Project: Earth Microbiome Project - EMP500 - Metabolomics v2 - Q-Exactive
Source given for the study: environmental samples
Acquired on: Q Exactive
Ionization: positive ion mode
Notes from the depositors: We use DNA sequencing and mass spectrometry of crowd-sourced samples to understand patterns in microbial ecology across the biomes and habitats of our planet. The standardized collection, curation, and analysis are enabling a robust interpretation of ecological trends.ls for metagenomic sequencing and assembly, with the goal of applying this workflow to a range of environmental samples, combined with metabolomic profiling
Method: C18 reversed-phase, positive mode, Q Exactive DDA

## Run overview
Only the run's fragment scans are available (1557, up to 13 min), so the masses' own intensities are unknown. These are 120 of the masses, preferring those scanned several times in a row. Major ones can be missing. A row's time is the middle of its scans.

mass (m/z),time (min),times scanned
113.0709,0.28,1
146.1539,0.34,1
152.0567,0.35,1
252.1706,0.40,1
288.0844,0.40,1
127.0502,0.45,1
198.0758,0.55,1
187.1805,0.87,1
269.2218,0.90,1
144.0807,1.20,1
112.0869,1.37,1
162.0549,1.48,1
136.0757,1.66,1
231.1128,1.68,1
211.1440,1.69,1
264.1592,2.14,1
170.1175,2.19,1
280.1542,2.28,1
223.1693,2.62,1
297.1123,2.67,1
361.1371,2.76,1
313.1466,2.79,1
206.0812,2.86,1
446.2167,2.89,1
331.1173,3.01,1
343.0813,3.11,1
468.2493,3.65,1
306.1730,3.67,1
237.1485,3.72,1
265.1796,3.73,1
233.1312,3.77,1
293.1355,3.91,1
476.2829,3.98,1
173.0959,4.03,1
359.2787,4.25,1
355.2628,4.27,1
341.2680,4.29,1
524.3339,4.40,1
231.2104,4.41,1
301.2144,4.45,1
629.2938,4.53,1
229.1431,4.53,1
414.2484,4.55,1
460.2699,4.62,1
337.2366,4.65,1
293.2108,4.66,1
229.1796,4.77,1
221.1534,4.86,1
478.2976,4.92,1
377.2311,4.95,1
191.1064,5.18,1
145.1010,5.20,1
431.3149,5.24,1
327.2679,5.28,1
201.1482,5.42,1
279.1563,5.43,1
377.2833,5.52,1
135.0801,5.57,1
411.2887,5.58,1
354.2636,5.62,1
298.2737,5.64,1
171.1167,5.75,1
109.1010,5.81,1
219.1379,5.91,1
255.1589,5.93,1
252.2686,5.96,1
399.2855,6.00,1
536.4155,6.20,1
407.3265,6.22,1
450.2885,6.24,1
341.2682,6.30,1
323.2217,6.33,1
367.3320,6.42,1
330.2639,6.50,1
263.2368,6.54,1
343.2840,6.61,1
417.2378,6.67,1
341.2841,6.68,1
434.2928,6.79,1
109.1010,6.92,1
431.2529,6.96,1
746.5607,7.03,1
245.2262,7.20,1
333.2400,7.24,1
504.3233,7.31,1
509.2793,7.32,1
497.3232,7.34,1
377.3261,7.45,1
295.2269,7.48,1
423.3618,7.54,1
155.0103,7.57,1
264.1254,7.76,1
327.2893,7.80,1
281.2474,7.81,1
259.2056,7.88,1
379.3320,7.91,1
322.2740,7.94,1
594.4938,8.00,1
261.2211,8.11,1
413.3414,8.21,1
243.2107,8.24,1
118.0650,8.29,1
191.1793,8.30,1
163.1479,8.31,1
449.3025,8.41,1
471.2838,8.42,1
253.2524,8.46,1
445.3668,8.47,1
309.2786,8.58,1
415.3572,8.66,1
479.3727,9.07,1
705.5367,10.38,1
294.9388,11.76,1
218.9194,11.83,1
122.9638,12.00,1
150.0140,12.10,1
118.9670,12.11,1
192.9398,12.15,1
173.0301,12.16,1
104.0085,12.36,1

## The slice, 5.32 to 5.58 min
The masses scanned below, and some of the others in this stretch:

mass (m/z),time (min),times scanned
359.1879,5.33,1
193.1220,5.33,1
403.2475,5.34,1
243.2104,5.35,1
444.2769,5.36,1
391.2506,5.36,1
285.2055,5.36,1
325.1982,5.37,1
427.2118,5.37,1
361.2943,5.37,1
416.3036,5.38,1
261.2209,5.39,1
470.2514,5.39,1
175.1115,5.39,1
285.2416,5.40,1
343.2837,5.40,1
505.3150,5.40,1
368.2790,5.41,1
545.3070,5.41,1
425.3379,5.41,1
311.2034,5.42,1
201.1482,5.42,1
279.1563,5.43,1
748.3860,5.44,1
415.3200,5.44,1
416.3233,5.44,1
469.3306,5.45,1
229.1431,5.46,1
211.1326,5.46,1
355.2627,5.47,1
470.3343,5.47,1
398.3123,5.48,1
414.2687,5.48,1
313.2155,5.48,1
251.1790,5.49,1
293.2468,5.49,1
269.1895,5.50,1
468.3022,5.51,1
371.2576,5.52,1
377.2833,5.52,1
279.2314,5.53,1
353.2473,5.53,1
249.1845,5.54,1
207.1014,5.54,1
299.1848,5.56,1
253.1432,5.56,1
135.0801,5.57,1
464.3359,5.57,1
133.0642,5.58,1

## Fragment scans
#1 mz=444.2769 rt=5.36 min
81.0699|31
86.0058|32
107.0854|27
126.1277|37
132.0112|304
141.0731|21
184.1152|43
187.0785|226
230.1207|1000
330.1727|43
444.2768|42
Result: Candidate ion formulas, none certain: C23H42NO5S+ 0.83. If right, neutral C23H41NO5S, [M+H]+. Assuming C23H42NO5S+: fragments: 330.1727 C16H28NO4S+, 230.1207 C11H20NO2S+, 187.0785 C9H15O2S+, 184.1152 C10H18NS+, 132.0112 C4H6NO2S+. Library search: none.

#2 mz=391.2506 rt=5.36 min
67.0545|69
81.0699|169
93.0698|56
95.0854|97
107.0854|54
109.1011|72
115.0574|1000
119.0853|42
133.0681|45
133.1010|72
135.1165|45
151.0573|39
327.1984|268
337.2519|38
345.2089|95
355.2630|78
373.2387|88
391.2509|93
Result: Ion formula probably C20H39O5S+. This ion alone may not settle the call. (p = 0.73).
Assigned peaks: m/z 391.2509 precursor; m/z 345.2089 C18H33O4S+ (loss of C2H6O); m/z 327.1984 C18H31O3S+; m/z 135.1165 C10H15+; m/z 133.1010 C10H13+; m/z 133.0681 C6H13OS+; m/z 119.0853 C9H11+; m/z 115.0574 C6H11S+; m/z 109.1011 C8H13+; m/z 107.0854 C8H11+; m/z 95.0854 C7H11+; m/z 93.0698 C7H9+; m/z 81.0699 C6H9+; m/z 67.0545 C5H7+

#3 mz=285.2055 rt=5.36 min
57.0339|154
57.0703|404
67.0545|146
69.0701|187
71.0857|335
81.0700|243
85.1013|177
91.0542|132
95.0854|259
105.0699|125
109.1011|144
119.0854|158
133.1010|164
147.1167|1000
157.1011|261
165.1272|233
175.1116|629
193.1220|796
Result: C16H29O4+; most likely C16H28O4 as [M+H]+. No structure assigned. (p = 0.78).
Candidates for C16H28O4 [M+H]+, with the chance of each: CCOC(=O)C=CCCCCCCCCC(=O)OCC (in silico) 0.15; diethyl 6-methylideneundecanedioate, C=C(CCCCC(=O)OCC)CCCCC(=O)OCC 0.08; other 0.77
Assigned peaks: m/z 165.1272 C11H17O+; m/z 147.1167 C11H15+; m/z 133.1010 C10H13+; m/z 119.0854 C9H11+; m/z 109.1011 C8H13+; m/z 105.0699 C8H9+; m/z 95.0854 C7H11+; m/z 91.0542 C7H7+; m/z 85.1013 C6H13+; m/z 81.0700 C6H9+; m/z 71.0857 C5H11+; m/z 69.0701 C5H9+; m/z 67.0545 C5H7+; m/z 57.0703 C4H9+; m/z 57.0339 C3H5O+

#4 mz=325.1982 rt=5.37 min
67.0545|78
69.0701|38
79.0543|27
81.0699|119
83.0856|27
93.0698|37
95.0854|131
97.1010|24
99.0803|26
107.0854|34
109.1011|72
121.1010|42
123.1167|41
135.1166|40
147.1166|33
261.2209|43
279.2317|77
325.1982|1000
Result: Low-mass fragments fit 147.1166 C11H15+, 135.1166 C10H15+, 123.1167 C9H15+, 109.1011 C8H13+, 107.0854 C8H11+, 99.0803 C6H11O+, 97.1010 C7H13+, 95.0854 C7H11+, 93.0698 C7H9+, 83.0856 C6H11+, 81.0699 C6H9+, 79.0543 C6H7+, 69.0701 C5H9+, 67.0545 C5H7+. Formula: undetermined. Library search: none.

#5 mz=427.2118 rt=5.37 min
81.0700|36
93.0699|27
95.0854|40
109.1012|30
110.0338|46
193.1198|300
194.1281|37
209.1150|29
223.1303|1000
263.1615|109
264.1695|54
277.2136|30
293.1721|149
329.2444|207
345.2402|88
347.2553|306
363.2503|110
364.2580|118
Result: Ion formula probably C25H31O6+. A better scan would help confirm this. Some main peaks are unassigned, so the spectrum may be mixed.

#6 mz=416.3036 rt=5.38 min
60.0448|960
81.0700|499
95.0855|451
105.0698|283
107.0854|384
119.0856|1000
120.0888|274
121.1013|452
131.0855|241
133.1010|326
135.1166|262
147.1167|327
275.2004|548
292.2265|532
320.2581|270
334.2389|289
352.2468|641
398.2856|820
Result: Low-mass fragments fit 147.1167 C11H15+, 135.1166 C10H15+, 133.1010 C10H13+, 131.0855 C10H11+, 119.0856 C9H11+, 107.0854 C8H11+, 105.0698 C8H9+, 95.0855 C7H11+, 81.0700 C6H9+, 60.0448 C2H6NO+. Formula: undetermined. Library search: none.

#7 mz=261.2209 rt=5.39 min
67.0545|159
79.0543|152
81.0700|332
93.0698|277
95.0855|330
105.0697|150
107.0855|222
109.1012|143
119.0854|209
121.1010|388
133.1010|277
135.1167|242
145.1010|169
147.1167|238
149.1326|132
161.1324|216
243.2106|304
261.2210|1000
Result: Composition C18H29O+; not identified further. (p = 1.00).
Assigned peaks: m/z 261.2210 precursor; m/z 243.2106 C18H27+ (loss of H2O); m/z 161.1324 C12H17+; m/z 149.1326 C11H17+; m/z 147.1167 C11H15+; m/z 145.1010 C11H13+; m/z 135.1167 C10H15+; m/z 133.1010 C10H13+; m/z 119.0854 C9H11+; m/z 109.1012 C8H13+; m/z 107.0855 C8H11+; m/z 105.0697 C8H9+; m/z 95.0855 C7H11+; m/z 93.0698 C7H9+; m/z 81.0700 C6H9+; m/z 79.0543 C6H7+; m/z 67.0545 C5H7+

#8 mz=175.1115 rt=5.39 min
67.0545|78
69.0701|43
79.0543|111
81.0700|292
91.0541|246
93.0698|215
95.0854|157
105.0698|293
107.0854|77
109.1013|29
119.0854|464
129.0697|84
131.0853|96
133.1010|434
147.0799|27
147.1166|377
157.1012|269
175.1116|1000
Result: Composition C12H15O+; not identified further. Possibly formed in the source. (p = 1.00).
Assigned peaks: m/z 175.1116 precursor; m/z 157.1012 C12H13+ (loss of H2O); m/z 147.1166 C11H15+ (loss of CO); m/z 147.0799 C10H11O+ (loss of C2H4); m/z 133.1010 C10H13+ (loss of C2H2O); m/z 131.0853 C10H11+ (loss of C2H4O); m/z 129.0697 C10H9+ (loss of C2H6O); m/z 119.0854 C9H11+ (loss of C3H4O); m/z 109.1013 C8H13+ (loss of C4H2O); m/z 107.0854 C8H11+ (loss of C4H4O); m/z 105.0698 C8H9+ (loss of C4H6O); m/z 95.0854 C7H11+ (loss of C5H4O); m/z 93.0698 C7H9+ (loss of C5H6O); m/z 91.0541 C7H7+ (loss of C5H8O); m/z 81.0700 C6H9+ (loss of C6H6O); m/z 79.0543 C6H7+ (loss of C6H8O); m/z 69.0701 C5H9+; m/z 67.0545 C5H7+

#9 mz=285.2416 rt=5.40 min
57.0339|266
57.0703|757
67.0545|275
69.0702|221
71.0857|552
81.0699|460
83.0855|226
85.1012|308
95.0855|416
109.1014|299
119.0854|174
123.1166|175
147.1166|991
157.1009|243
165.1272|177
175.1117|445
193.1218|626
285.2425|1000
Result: Composition C17H33O3+; not identified further. (p = 1.00).
Assigned peaks: m/z 285.2425 precursor; m/z 147.1166 C11H15+; m/z 123.1166 C9H15+; m/z 119.0854 C9H11+; m/z 109.1014 C8H13+; m/z 95.0855 C7H11+; m/z 85.1012 C6H13+; m/z 83.0855 C6H11+; m/z 81.0699 C6H9+; m/z 71.0857 C5H11+; m/z 69.0702 C5H9+; m/z 67.0545 C5H7+; m/z 57.0703 C4H9+; m/z 57.0339 C3H5O+

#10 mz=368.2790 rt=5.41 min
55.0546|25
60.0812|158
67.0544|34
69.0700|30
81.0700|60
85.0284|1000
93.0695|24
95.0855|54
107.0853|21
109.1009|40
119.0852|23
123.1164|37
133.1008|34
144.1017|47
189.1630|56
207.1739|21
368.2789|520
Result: Composition C21H38NO4+; not identified further. (p = 1.00). Likely class: Fatty Acyls.
Assigned peaks: m/z 368.2789 precursor; m/z 189.1630 C14H21+; m/z 144.1017 C7H14NO2+; m/z 95.0855 C7H11+; m/z 85.0284 C4H5O2+; m/z 81.0700 C6H9+; m/z 60.0812 C3H10N+

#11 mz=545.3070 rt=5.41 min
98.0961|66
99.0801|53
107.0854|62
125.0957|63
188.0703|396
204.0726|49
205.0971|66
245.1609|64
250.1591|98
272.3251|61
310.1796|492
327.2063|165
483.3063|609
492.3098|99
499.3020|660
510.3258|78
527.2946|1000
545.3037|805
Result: Losses from the precursor: CH2O2 to 499.3020. Low-mass fragments fit 125.0957 C8H13O+, 107.0854 C8H11+, 99.0801 C6H11O+, 98.0961 C6H12N+. Formula: undetermined. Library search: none.

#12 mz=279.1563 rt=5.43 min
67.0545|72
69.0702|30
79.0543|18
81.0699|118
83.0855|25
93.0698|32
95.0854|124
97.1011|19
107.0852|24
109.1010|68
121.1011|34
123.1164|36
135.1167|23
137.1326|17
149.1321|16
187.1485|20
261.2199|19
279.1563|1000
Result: Ion formula probably C14H24NaO4+. (p = 0.59).
Assigned peaks: m/z 279.1563 precursor; m/z 187.1485 C14H19+; m/z 149.1321 C11H17+; m/z 137.1326 C10H17+; m/z 135.1167 C10H15+; m/z 123.1164 C9H15+; m/z 109.1010 C8H13+; m/z 107.0852 C8H11+; m/z 97.1011 C7H13+; m/z 95.0854 C7H11+; m/z 93.0698 C7H9+; m/z 83.0855 C6H11+; m/z 81.0699 C6H9+; m/z 79.0543 C6H7+; m/z 69.0702 C5H9+; m/z 67.0545 C5H7+

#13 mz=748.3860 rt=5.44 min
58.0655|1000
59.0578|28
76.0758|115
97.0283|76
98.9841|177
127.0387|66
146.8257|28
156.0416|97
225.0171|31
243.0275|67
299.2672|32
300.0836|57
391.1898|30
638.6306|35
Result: Low-mass fragments fit 127.0387 C6H7O3+, 97.0283 C5H5O2+, 76.0758 C3H10NO+, 58.0655 C3H8N+. Formula: undetermined. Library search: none.

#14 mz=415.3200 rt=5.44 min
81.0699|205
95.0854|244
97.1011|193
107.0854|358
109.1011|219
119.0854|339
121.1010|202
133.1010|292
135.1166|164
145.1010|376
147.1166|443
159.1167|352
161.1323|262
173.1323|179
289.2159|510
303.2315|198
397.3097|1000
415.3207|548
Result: Composition C27H43O3+; not identified further. (p = 1.00).
Assigned peaks: m/z 415.3207 precursor; m/z 397.3097 C27H41O2+ (loss of H2O); m/z 303.2315 C20H31O2+; m/z 289.2159 C19H29O2+; m/z 173.1323 C13H17+; m/z 161.1323 C12H17+; m/z 159.1167 C12H15+; m/z 147.1166 C11H15+; m/z 145.1010 C11H13+; m/z 135.1166 C10H15+; m/z 133.1010 C10H13+; m/z 119.0854 C9H11+; m/z 109.1011 C8H13+; m/z 107.0854 C8H11+; m/z 97.1011 C7H13+; m/z 95.0854 C7H11+; m/z 81.0699 C6H9+

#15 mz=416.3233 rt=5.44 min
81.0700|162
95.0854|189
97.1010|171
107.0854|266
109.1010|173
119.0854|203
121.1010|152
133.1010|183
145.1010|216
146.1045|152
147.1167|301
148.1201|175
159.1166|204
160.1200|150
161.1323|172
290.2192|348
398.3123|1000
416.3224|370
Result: Composition C27H43O3+; not identified further. The selected precursor is its M+1 isotope peak. (p = 0.98)

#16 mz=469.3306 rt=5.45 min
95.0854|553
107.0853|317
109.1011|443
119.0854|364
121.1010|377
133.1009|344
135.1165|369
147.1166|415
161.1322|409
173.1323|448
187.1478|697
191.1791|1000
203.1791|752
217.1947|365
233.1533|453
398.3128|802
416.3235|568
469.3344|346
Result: Composition C30H45O4+; not identified further. (p = 1.00).
Assigned peaks: m/z 469.3344 precursor; m/z 233.1533 C15H21O2+; m/z 217.1947 C16H25+; m/z 203.1791 C15H23+; m/z 191.1791 C14H23+; m/z 187.1478 C14H19+; m/z 173.1323 C13H17+; m/z 161.1322 C12H17+; m/z 147.1166 C11H15+; m/z 135.1165 C10H15+; m/z 133.1009 C10H13+; m/z 119.0854 C9H11+; m/z 109.1011 C8H13+; m/z 107.0853 C8H11+; m/z 95.0854 C7H11+

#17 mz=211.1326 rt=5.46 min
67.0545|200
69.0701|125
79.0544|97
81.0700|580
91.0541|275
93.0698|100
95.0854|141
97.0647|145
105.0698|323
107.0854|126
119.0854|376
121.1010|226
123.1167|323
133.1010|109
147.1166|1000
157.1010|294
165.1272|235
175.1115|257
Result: Tentatively the lipid FA 12:2;O2 (C12H20O4, [M+H-H2O]+). (p = 0.51).
Assigned peaks: m/z 175.1115 C12H15O+ (loss of 2 H2O); m/z 165.1272 C11H17O+ (loss of CH2O2); m/z 157.1010 C12H13+ (loss of 3 H2O); m/z 147.1166 C11H15+ (loss of CH2O2 + H2O); m/z 133.1010 C10H13+ (loss of C2H6O3); m/z 123.1167 C9H15+ (loss of C3H4O3); m/z 119.0854 C9H11+ (loss of C3H8O3); m/z 107.0854 C8H11+; m/z 105.0698 C8H9+; m/z 97.0647 C6H9O+; m/z 95.0854 C7H11+; m/z 93.0698 C7H9+; m/z 91.0541 C7H7+; m/z 81.0700 C6H9+; m/z 79.0544 C6H7+; m/z 69.0701 C5H9+; m/z 67.0545 C5H7+

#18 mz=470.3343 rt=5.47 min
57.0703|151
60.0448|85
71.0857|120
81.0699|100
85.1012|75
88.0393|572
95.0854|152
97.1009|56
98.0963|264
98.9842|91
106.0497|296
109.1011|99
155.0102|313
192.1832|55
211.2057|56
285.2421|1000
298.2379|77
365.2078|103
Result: Low-mass fragments fit 109.1011 C8H13+, 106.0497 C3H8NO3+, 98.0963 C6H12N+, 97.1009 C7H13+, 95.0854 C7H11+, 88.0393 C3H6NO2+, 85.1012 C6H13+, 81.0699 C6H9+, 71.0857 C5H11+, 60.0448 C2H6NO+, 57.0703 C4H9+. Formula: undetermined. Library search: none.

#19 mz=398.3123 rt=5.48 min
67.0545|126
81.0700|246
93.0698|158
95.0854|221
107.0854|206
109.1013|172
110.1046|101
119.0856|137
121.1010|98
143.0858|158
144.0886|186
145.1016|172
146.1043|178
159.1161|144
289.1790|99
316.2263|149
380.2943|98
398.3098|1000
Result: Ion formula probably C27H41O2+. The selected precursor is its M+1 isotope peak. (p = 0.79)

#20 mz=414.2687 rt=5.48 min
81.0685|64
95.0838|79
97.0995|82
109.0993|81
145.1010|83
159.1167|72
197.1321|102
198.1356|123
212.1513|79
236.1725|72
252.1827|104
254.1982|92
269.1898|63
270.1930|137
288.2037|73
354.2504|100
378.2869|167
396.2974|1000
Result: Low-mass fragments fit 159.1167 C12H15+, 145.1010 C11H13+. Formula: undetermined. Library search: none.

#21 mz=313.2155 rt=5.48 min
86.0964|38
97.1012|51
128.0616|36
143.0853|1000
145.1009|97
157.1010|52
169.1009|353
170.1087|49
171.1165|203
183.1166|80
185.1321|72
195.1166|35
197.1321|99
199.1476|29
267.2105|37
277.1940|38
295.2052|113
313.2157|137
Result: Composition C21H29O2+; not identified further. (p = 0.99).
Assigned peaks: m/z 313.2157 precursor; m/z 295.2052 C21H27O+ (loss of H2O); m/z 197.1321 C15H17+; m/z 185.1321 C14H17+; m/z 183.1166 C14H15+; m/z 171.1165 C13H15+; m/z 169.1009 C13H13+; m/z 157.1010 C12H13+; m/z 145.1009 C11H13+; m/z 143.0853 C11H11+; m/z 97.1012 C7H13+

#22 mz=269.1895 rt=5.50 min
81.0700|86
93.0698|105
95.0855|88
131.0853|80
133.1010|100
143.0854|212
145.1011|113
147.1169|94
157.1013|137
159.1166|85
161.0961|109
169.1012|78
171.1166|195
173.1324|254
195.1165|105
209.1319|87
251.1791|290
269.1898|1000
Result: Composition C19H25O+; not identified further. (p = 1.00). Likely class: Steroids and steroid derivatives.
Assigned peaks: m/z 269.1898 precursor; m/z 251.1791 C19H23+ (loss of H2O); m/z 209.1319 C16H17+ (loss of C3H8O); m/z 195.1165 C15H15+ (loss of C4H10O); m/z 173.1324 C13H17+ (loss of C6H8O); m/z 171.1166 C13H15+ (loss of C6H10O); m/z 169.1012 C13H13+; m/z 161.0961 C11H13O+; m/z 159.1166 C12H15+; m/z 157.1013 C12H13+; m/z 147.1169 C11H15+; m/z 145.1011 C11H13+; m/z 143.0854 C11H11+; m/z 133.1010 C10H13+; m/z 131.0853 C10H11+; m/z 95.0855 C7H11+; m/z 93.0698 C7H9+; m/z 81.0700 C6H9+

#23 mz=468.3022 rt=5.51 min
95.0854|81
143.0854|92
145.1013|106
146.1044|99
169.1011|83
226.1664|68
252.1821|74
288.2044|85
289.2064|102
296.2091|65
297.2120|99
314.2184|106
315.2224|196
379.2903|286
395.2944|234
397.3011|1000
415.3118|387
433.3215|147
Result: Low-mass fragments fit 169.1011 C13H13+, 145.1013 C11H13+, 143.0854 C11H11+, 95.0854 C7H11+. Formula: undetermined. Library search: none.

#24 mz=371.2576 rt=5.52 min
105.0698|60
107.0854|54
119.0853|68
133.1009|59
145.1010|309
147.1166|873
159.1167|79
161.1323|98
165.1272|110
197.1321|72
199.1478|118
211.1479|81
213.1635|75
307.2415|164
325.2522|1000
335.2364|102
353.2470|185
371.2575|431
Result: Composition C24H35O3+; not identified further. (p = 1.00).
Assigned peaks: m/z 371.2575 precursor; m/z 353.2470 C24H33O2+ (loss of H2O); m/z 335.2364 C24H31O+ (loss of 2 H2O); m/z 325.2522 C23H33O+ (loss of CH2O2); m/z 307.2415 C23H31+ (loss of CH2O2 + H2O); m/z 213.1635 C16H21+; m/z 211.1479 C16H19+; m/z 199.1478 C15H19+; m/z 197.1321 C15H17+; m/z 165.1272 C11H17O+; m/z 161.1323 C12H17+; m/z 159.1167 C12H15+; m/z 147.1166 C11H15+; m/z 145.1010 C11H13+; m/z 133.1009 C10H13+; m/z 119.0853 C9H11+; m/z 107.0854 C8H11+; m/z 105.0698 C8H9+

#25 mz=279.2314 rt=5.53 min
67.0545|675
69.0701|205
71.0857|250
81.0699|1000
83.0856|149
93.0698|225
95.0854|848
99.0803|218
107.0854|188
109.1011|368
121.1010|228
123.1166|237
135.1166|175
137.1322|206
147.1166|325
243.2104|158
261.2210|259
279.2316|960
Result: Composition C18H31O2+; not identified further. (p = 1.00).
Assigned peaks: m/z 279.2316 precursor; m/z 261.2210 C18H29O+ (loss of H2O); m/z 243.2104 C18H27+ (loss of 2 H2O); m/z 147.1166 C11H15+; m/z 137.1322 C10H17+; m/z 135.1166 C10H15+; m/z 123.1166 C9H15+; m/z 109.1011 C8H13+; m/z 107.0854 C8H11+; m/z 99.0803 C6H11O+; m/z 95.0854 C7H11+; m/z 93.0698 C7H9+; m/z 83.0856 C6H11+; m/z 81.0699 C6H9+; m/z 71.0857 C5H11+; m/z 69.0701 C5H9+; m/z 67.0545 C5H7+

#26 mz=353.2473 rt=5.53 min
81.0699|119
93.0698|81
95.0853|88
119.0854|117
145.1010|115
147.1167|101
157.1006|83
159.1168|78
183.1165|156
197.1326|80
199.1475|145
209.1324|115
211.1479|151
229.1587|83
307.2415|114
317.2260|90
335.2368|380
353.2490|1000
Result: Composition C24H33O2+; not identified further. (p = 1.00).
Assigned peaks: m/z 353.2490 precursor; m/z 335.2368 C24H31O+ (loss of H2O); m/z 317.2260 C24H29+ (loss of 2 H2O); m/z 307.2415 C23H31+ (loss of CH2O2); m/z 229.1587 C16H21O+; m/z 211.1479 C16H19+; m/z 209.1324 C16H17+; m/z 199.1475 C15H19+; m/z 197.1326 C15H17+; m/z 183.1165 C14H15+; m/z 159.1168 C12H15+; m/z 157.1006 C12H13+; m/z 147.1167 C11H15+; m/z 145.1010 C11H13+; m/z 119.0854 C9H11+; m/z 95.0853 C7H11+; m/z 93.0698 C7H9+; m/z 81.0699 C6H9+

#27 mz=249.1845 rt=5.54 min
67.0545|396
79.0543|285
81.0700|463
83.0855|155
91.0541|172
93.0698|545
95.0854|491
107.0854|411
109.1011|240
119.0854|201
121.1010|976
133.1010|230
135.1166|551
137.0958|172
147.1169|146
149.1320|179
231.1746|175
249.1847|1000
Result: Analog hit: FA 18:3;O | [M+H-H2O]+ | delta -28.0313 | -C2H4. That gives C16H25O2+. The formula is firmer than the structure.
Assigned peaks: m/z 249.1847 precursor; m/z 231.1746 C16H23O+ (loss of H2O); m/z 149.1320 C11H17+; m/z 147.1169 C11H15+; m/z 137.0958 C9H13O+; m/z 135.1166 C10H15+; m/z 133.1010 C10H13+; m/z 119.0854 C9H11+; m/z 109.1011 C8H13+; m/z 107.0854 C8H11+; m/z 95.0854 C7H11+; m/z 93.0698 C7H9+; m/z 91.0541 C7H7+; m/z 83.0855 C6H11+; m/z 81.0700 C6H9+; m/z 79.0543 C6H7+; m/z 67.0545 C5H7+

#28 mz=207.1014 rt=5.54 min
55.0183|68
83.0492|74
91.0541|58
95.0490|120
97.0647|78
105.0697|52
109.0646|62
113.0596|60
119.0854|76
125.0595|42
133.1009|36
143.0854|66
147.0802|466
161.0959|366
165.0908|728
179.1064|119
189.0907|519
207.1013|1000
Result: Composition C12H15O3+; not identified further. (p = 1.00).
Assigned peaks: m/z 207.1013 precursor; m/z 189.0907 C12H13O2+ (loss of H2O); m/z 179.1064 C11H15O2+ (loss of CO); m/z 165.0908 C10H13O2+ (loss of C2H2O); m/z 161.0959 C11H13O+ (loss of CH2O2); m/z 147.0802 C10H11O+ (loss of C2H4O2); m/z 143.0854 C11H11+ (loss of CH2O2 + H2O); m/z 133.1009 C10H13+ (loss of C2H2O3); m/z 125.0595 C7H9O2+ (loss of C5H6O); m/z 119.0854 C9H11+ (loss of C3H4O3); m/z 113.0596 C6H9O2+ (loss of C6H6O); m/z 109.0646 C7H9O+ (loss of C5H6O2); m/z 105.0697 C8H9+; m/z 97.0647 C6H9O+; m/z 95.0490 C6H7O+; m/z 91.0541 C7H7+; m/z 83.0492 C5H7O+; m/z 55.0183 C3H3O+

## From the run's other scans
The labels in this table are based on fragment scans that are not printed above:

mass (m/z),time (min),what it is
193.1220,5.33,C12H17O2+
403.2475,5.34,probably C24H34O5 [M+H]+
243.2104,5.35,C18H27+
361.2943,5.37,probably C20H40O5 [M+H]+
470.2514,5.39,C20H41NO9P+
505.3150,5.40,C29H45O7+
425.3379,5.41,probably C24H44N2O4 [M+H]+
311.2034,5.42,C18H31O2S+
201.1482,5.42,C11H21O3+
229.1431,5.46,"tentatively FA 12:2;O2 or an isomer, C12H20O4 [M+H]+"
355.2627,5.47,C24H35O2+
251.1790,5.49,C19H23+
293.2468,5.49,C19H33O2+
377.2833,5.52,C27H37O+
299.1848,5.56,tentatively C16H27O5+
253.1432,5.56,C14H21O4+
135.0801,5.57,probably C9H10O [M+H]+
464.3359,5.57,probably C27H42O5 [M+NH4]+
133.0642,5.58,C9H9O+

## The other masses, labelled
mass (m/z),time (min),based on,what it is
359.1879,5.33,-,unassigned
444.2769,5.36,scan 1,unassigned
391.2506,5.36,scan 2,tentatively C20H39O5S+
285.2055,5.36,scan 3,probably C16H28O4 [M+H]+
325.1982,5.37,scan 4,unassigned
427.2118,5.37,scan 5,tentatively C25H31O6+ (the spectrum may be mixed)
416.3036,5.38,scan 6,unassigned
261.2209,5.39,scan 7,C18H29O+
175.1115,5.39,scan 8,C12H15O+
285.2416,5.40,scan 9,C17H33O3+
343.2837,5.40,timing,probably [M+H-H2O]+ of the molecule that gives 361.2943 (C20H40O5)
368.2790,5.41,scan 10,C21H38NO4+
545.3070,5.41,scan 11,unassigned
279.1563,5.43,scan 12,tentatively C14H24NaO4+
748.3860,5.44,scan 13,unassigned
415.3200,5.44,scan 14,C27H43O3+
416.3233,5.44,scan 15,perhaps an isotope peak of C27H43O3+
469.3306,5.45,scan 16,C30H45O4+
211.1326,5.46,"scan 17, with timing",probably [M+H-H2O]+ of the molecule that gives 229.1431 (tentatively FA 12:2;O2 or an isomer)
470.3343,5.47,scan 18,unassigned
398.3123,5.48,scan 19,perhaps an isotope peak of C27H41O2+
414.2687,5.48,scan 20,unassigned
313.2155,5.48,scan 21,C21H29O2+
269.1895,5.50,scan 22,C19H25O+
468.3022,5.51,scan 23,unassigned
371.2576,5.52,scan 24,C24H35O3+
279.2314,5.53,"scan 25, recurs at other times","C18H31O2+ (perhaps background, or a peak's tail)"
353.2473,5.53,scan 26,C24H33O2+
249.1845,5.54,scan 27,C16H25O2+
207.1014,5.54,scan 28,C12H15O3+

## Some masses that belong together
- At 5.37 min, 2 masses probably come from one molecule, C20H40O5: 361.2943 [M+H]+ and 343.2837 [M+H-H2O]+.
- At 5.46 min, 2 masses probably come from one molecule, tentatively FA 12:2;O2 or an isomer (C12H20O4): 229.1431 [M+H]+ and 211.1326 [M+H-H2O]+.